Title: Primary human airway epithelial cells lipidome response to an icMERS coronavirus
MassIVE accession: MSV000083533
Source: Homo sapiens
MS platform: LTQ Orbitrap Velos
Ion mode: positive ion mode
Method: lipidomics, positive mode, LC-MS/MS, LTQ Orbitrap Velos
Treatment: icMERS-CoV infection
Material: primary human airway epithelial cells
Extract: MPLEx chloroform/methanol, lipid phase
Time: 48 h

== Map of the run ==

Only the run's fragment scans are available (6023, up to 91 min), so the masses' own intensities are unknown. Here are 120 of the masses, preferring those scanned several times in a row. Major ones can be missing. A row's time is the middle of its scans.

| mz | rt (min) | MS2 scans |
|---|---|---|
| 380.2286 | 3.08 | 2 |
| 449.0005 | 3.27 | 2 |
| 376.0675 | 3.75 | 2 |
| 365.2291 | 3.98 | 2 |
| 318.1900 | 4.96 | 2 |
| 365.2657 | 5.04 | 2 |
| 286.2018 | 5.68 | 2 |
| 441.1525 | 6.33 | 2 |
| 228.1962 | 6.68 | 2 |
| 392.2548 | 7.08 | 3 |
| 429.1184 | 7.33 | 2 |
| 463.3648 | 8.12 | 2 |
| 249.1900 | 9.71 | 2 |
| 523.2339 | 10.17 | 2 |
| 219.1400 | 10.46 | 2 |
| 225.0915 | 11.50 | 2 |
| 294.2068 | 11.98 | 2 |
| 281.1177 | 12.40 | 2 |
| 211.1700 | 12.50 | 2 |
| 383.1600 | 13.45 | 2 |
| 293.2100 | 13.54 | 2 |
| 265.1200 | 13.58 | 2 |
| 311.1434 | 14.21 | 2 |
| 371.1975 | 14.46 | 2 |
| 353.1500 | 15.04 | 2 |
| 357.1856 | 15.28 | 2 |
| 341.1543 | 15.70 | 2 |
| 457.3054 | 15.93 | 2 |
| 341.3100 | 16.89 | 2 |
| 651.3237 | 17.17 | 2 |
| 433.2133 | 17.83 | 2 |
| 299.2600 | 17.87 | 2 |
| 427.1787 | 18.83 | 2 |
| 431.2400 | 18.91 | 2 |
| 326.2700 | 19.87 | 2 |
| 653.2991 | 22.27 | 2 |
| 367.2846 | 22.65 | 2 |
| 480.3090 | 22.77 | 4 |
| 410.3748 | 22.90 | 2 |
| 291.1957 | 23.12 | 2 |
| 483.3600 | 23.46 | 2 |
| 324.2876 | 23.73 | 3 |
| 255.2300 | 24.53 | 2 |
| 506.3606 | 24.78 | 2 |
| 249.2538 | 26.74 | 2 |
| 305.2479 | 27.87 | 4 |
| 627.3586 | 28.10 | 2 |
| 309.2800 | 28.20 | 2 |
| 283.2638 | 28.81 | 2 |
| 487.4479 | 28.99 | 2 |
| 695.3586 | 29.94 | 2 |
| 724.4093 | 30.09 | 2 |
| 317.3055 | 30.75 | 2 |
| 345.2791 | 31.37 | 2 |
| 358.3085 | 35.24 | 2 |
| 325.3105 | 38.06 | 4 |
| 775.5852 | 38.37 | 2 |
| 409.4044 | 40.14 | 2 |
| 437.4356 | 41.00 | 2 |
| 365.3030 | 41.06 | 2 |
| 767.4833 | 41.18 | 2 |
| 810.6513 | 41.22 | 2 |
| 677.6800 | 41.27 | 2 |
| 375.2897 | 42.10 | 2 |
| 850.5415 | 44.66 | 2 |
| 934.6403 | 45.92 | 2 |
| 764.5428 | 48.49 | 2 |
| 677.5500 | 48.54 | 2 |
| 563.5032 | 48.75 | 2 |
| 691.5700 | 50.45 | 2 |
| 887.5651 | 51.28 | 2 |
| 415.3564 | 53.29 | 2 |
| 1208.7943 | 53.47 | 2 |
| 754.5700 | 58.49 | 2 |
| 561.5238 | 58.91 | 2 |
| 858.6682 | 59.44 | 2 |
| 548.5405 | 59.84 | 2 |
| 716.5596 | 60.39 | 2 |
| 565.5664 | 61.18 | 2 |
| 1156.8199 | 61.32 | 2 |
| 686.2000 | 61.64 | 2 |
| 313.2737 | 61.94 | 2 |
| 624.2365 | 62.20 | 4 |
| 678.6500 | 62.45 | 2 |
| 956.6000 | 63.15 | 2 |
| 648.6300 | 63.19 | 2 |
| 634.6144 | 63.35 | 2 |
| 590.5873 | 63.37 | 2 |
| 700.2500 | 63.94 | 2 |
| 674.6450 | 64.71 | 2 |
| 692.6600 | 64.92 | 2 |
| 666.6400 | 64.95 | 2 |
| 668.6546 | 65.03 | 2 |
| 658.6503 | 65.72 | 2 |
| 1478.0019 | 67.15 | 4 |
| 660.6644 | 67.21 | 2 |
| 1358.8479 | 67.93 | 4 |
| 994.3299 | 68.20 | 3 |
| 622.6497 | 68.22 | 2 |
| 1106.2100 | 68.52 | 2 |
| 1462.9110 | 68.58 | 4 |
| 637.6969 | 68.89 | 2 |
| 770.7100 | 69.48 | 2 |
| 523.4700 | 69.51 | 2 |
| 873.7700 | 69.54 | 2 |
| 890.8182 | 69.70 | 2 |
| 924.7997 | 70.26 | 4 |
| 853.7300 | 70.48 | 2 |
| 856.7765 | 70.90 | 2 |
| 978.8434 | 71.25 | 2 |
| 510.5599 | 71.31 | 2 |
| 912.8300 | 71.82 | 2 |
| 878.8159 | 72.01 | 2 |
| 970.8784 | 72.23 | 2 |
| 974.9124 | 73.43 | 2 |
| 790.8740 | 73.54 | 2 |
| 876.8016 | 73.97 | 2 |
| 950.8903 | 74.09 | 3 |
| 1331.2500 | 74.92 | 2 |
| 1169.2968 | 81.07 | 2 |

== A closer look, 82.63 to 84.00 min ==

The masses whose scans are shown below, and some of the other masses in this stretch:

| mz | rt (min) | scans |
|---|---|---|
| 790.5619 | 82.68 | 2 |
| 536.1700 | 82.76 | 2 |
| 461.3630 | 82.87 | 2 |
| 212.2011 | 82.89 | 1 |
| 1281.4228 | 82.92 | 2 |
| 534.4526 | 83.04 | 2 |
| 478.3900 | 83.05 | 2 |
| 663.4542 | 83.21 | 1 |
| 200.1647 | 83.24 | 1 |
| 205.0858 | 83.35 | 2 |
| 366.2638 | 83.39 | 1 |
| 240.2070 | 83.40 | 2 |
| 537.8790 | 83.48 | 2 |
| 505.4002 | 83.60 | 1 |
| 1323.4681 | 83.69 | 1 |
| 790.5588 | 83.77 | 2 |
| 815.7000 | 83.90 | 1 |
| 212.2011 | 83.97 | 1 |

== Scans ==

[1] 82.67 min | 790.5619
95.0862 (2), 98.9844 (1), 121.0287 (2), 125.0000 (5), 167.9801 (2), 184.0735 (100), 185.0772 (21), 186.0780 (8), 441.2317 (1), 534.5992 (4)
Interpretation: C42H81NO10P+; most likely C42H80NO10P as [M+H]+. No structure assigned. Likely class: Glycerophospholipids.
Peak assignments:
- m/z 184.0735 C5H15NO4P+
- m/z 125.0000 C2H6O4P+

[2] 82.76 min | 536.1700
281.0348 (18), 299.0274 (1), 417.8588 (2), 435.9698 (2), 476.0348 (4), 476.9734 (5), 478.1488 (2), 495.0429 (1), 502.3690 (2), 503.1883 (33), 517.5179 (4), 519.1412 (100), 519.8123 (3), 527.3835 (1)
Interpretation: Reads as siloxane background ion. This scan alone may not settle the call.

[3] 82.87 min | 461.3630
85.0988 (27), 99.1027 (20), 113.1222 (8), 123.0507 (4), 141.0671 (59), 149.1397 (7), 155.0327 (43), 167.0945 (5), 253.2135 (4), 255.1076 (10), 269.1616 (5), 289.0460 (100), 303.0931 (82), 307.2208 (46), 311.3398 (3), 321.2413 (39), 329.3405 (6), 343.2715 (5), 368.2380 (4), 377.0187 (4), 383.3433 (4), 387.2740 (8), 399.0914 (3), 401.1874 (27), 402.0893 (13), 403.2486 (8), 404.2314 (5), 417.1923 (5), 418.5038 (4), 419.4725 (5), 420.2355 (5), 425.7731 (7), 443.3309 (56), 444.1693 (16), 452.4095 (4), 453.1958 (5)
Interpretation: Tentative composition C29H49O4+. This scan alone may not settle the call. Much of the strong signal is not assigned to this ion.

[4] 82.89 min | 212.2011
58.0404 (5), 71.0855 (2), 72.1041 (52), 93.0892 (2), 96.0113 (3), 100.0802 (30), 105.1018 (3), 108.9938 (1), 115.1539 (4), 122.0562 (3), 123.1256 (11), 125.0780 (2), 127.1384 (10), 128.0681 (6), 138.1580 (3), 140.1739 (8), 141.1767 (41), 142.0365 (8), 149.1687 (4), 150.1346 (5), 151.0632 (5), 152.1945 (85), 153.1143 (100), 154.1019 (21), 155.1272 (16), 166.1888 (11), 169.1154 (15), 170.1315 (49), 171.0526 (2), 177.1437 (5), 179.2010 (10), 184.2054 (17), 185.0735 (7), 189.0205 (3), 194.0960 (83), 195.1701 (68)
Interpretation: Tentative composition C13H26NO+. Much of the strong signal is not assigned to this ion.

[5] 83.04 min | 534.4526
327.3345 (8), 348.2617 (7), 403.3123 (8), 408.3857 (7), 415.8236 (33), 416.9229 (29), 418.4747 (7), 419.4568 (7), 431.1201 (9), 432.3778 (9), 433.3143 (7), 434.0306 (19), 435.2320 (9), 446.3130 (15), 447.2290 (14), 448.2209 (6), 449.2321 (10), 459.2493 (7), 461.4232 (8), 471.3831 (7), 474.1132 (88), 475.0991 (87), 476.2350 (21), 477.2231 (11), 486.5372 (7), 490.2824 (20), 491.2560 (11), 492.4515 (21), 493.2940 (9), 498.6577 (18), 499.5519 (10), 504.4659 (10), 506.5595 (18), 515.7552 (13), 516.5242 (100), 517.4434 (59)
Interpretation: Tentative composition C33H60NO4+.

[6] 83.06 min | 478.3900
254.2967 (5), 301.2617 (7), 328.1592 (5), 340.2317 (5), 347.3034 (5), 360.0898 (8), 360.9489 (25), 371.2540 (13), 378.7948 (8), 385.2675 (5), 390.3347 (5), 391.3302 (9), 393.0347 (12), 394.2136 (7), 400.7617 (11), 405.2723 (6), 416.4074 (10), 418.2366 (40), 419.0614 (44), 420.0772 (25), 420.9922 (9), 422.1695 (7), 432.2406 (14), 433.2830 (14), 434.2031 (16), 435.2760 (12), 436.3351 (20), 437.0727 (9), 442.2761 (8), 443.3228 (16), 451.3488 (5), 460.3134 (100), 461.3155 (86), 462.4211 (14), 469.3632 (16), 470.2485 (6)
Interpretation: Tentative composition C29H52NO4+. Much of the strong signal is not assigned to this ion.

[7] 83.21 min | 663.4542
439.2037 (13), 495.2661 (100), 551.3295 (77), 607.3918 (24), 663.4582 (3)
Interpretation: Likely Tris(2,4-di-tert-butylphenyl)phosphate, CC(C)(C)c1ccc(OP(=O)(Oc2ccc(C(C)(C)C)cc2C(C)(C)C)Oc2ccc(C(C)(C)C)cc2C(C)(C)C)c(C(C)(C)C)c1 (C42H63O4P, [M+H]+). Likely class: Organic phosphoric acids and derivatives.
Peak assignments:
- m/z 663.4582 precursor
- m/z 607.3918 C38H56O4P+ (C4H8 lost)
- m/z 551.3295 C34H48O4P+
- m/z 495.2661 C30H40O4P+
- m/z 439.2037 C26H32O4P+
Structure candidates for C42H63O4P [M+H]+, most likely first:
- Tris(2,4-di-tert-butylphenyl)phosphate, CC(C)(C)c1ccc(OP(=O)(Oc2ccc(C(C)(C)C)cc2C(C)(C)C)Oc2ccc(C(C)(C)C)cc2C(C)(C)C)c(C(C)(C)C)c1 (0.80)
- tris(3,5-ditert-butylphenyl) phosphate, CC(C)(C)c1cc(OP(=O)(Oc2cc(C(C)(C)C)cc(C(C)(C)C)c2)Oc2cc(C(C)(C)C)cc(C(C)(C)C)c2)cc(C(C)(C)C)c1 (0.04)
- none of these (0.16)

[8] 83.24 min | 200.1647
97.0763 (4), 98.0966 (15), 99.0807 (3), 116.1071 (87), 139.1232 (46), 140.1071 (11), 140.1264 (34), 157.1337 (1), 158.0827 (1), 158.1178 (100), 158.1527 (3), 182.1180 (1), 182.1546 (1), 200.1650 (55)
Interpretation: C11H22NO2+; most likely C11H21NO2 as [M+H]+. No structure assigned.
Peak assignments:
- m/z 200.1650 precursor
- m/z 158.1178 C8H16NO2+ (C3H6 lost)
- m/z 140.1071 C8H14NO+ (C3H8O lost)
- m/z 116.1071 C6H14NO+ (C5H8O lost)
- m/z 98.0966 C6H12N+

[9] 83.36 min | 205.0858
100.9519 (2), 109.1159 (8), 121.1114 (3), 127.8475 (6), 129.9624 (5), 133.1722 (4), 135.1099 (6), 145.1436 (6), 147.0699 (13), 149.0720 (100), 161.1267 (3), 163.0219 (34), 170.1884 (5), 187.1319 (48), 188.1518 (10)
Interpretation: Tentative composition C12H13O3+. This scan alone may not settle the call. Much of the strong signal is not assigned to this ion.

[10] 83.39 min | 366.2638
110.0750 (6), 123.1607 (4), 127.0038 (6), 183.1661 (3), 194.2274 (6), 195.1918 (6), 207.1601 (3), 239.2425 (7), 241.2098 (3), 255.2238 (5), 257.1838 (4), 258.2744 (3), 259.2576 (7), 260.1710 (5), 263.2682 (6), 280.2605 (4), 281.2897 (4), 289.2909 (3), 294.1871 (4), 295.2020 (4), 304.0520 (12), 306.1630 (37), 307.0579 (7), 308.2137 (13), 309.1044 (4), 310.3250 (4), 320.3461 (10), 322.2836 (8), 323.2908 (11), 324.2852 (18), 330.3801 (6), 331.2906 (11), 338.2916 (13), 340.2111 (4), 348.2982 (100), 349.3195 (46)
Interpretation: Tentative composition C21H36NO4+. This scan alone may not settle the call. Much of the strong signal is not assigned to this ion.

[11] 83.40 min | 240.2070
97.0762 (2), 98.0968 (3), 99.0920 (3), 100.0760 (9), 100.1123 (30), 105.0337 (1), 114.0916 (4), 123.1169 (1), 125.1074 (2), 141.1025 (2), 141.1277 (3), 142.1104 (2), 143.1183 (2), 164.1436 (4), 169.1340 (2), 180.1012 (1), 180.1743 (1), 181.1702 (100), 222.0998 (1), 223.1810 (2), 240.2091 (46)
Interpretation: Ion C13H26N3O+; neutral C13H25N3O, RDBE 3; structure open.
Peak assignments:
- m/z 240.2091 precursor
- m/z 181.1702 C11H21N2+ (C2H5NO lost)
- m/z 164.1436 C11H18N+ (C2H8N2O lost)
- m/z 100.1123 C6H14N+
- m/z 100.0760 C5H10NO+

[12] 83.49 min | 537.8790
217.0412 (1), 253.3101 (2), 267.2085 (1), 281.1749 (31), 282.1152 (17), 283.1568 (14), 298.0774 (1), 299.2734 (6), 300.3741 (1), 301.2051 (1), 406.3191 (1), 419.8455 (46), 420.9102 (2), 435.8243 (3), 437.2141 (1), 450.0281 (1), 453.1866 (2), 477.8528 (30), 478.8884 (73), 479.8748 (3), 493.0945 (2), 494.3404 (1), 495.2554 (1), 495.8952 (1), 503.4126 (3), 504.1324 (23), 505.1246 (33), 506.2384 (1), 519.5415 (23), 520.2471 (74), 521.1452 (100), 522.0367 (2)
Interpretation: Reads as inorganic or metal-containing ion. This scan alone may not settle the call.

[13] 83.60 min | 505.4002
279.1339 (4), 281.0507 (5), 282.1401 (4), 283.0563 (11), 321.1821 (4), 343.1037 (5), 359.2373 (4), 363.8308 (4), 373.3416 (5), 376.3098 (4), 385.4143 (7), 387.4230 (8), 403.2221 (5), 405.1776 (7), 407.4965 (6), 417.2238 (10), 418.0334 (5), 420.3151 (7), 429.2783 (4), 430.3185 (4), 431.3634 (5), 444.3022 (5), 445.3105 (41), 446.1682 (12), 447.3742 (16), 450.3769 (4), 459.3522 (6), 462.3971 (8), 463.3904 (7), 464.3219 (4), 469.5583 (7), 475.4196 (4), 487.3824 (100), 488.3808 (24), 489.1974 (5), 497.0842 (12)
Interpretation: Tentative composition C30H53N2O4+.

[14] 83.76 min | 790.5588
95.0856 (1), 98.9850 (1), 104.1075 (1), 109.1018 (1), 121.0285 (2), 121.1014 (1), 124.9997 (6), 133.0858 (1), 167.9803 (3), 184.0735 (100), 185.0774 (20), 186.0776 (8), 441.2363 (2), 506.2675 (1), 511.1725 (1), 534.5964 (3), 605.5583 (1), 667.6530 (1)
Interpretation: C42H81NO10P+; most likely C42H80NO10P as [M+H]+. No structure assigned.
Peak assignments:
- m/z 184.0735 C5H15NO4P+
- m/z 124.9997 C2H6O4P+

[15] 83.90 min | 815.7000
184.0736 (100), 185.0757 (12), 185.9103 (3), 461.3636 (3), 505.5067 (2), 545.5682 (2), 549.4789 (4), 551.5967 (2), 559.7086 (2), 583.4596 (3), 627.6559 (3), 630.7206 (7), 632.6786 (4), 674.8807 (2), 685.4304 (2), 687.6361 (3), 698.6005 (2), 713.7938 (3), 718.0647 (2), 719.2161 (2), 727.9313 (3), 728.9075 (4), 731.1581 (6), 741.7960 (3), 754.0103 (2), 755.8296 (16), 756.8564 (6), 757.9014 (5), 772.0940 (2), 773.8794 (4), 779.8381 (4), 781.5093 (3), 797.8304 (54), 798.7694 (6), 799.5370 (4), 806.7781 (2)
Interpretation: Level 3: SM 42:1;O2 | C47H95N2O6P | [M+H]+.
Peak assignments:
- m/z 184.0736 C5H15NO4P+

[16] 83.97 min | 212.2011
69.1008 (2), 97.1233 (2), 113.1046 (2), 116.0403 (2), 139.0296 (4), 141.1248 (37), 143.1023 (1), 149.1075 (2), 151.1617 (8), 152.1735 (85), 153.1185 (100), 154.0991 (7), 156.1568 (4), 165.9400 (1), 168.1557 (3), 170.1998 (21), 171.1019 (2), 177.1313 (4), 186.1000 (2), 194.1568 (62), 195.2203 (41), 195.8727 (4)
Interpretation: Tentative composition C13H26NO+. Much of the strong signal is not assigned to this ion.

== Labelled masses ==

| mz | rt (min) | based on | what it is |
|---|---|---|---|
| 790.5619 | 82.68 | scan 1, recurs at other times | probably C42H80NO10P [M+H]+ (perhaps background, or a peak's tail) |
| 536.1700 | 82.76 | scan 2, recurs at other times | probably a siloxane background ion (perhaps background, or a peak's tail) |
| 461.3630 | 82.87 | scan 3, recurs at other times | tentatively C29H49O4+ (the spectrum may be mixed) (perhaps background, or a peak's tail) |
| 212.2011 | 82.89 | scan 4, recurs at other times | tentatively C13H26NO+ (the spectrum may be mixed) (perhaps background, or a peak's tail) |
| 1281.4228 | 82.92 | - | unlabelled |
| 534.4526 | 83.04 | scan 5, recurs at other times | tentatively C33H60NO4+ (perhaps background, or a peak's tail) |
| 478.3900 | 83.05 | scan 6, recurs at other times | tentatively C29H52NO4+ (the spectrum may be mixed) (perhaps background, or a peak's tail) |
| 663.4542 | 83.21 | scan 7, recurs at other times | likely Tris(2,4-di-tert-butylphenyl)phosphate, C42H63O4P [M+H]+, usually a lab contaminant (perhaps background, or a peak's tail) |
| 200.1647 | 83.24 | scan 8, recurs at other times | probably C11H21NO2 [M+H]+ (perhaps background, or a peak's tail) |
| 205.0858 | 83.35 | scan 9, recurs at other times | tentatively C12H13O3+ (the spectrum may be mixed) (perhaps background, or a peak's tail) |
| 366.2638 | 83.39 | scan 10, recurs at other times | tentatively C21H36NO4+ (the spectrum may be mixed) (perhaps background, or a peak's tail) |
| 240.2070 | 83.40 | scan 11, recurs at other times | C13H26N3O+ (perhaps background, or a peak's tail) |
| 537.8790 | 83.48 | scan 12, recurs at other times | probably an inorganic or metal-containing ion (perhaps background, or a peak's tail) |
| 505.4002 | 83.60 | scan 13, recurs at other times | tentatively C30H53N2O4+ (perhaps background, or a peak's tail) |
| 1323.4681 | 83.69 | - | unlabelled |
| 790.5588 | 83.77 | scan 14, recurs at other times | probably C42H80NO10P [M+H]+ (perhaps background, or a peak's tail) |
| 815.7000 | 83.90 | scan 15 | SM 42:1;O2, C47H95N2O6P [M+H]+ |
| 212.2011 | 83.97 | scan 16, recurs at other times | tentatively C13H26NO+ (the spectrum may be mixed) (perhaps background, or a peak's tail) |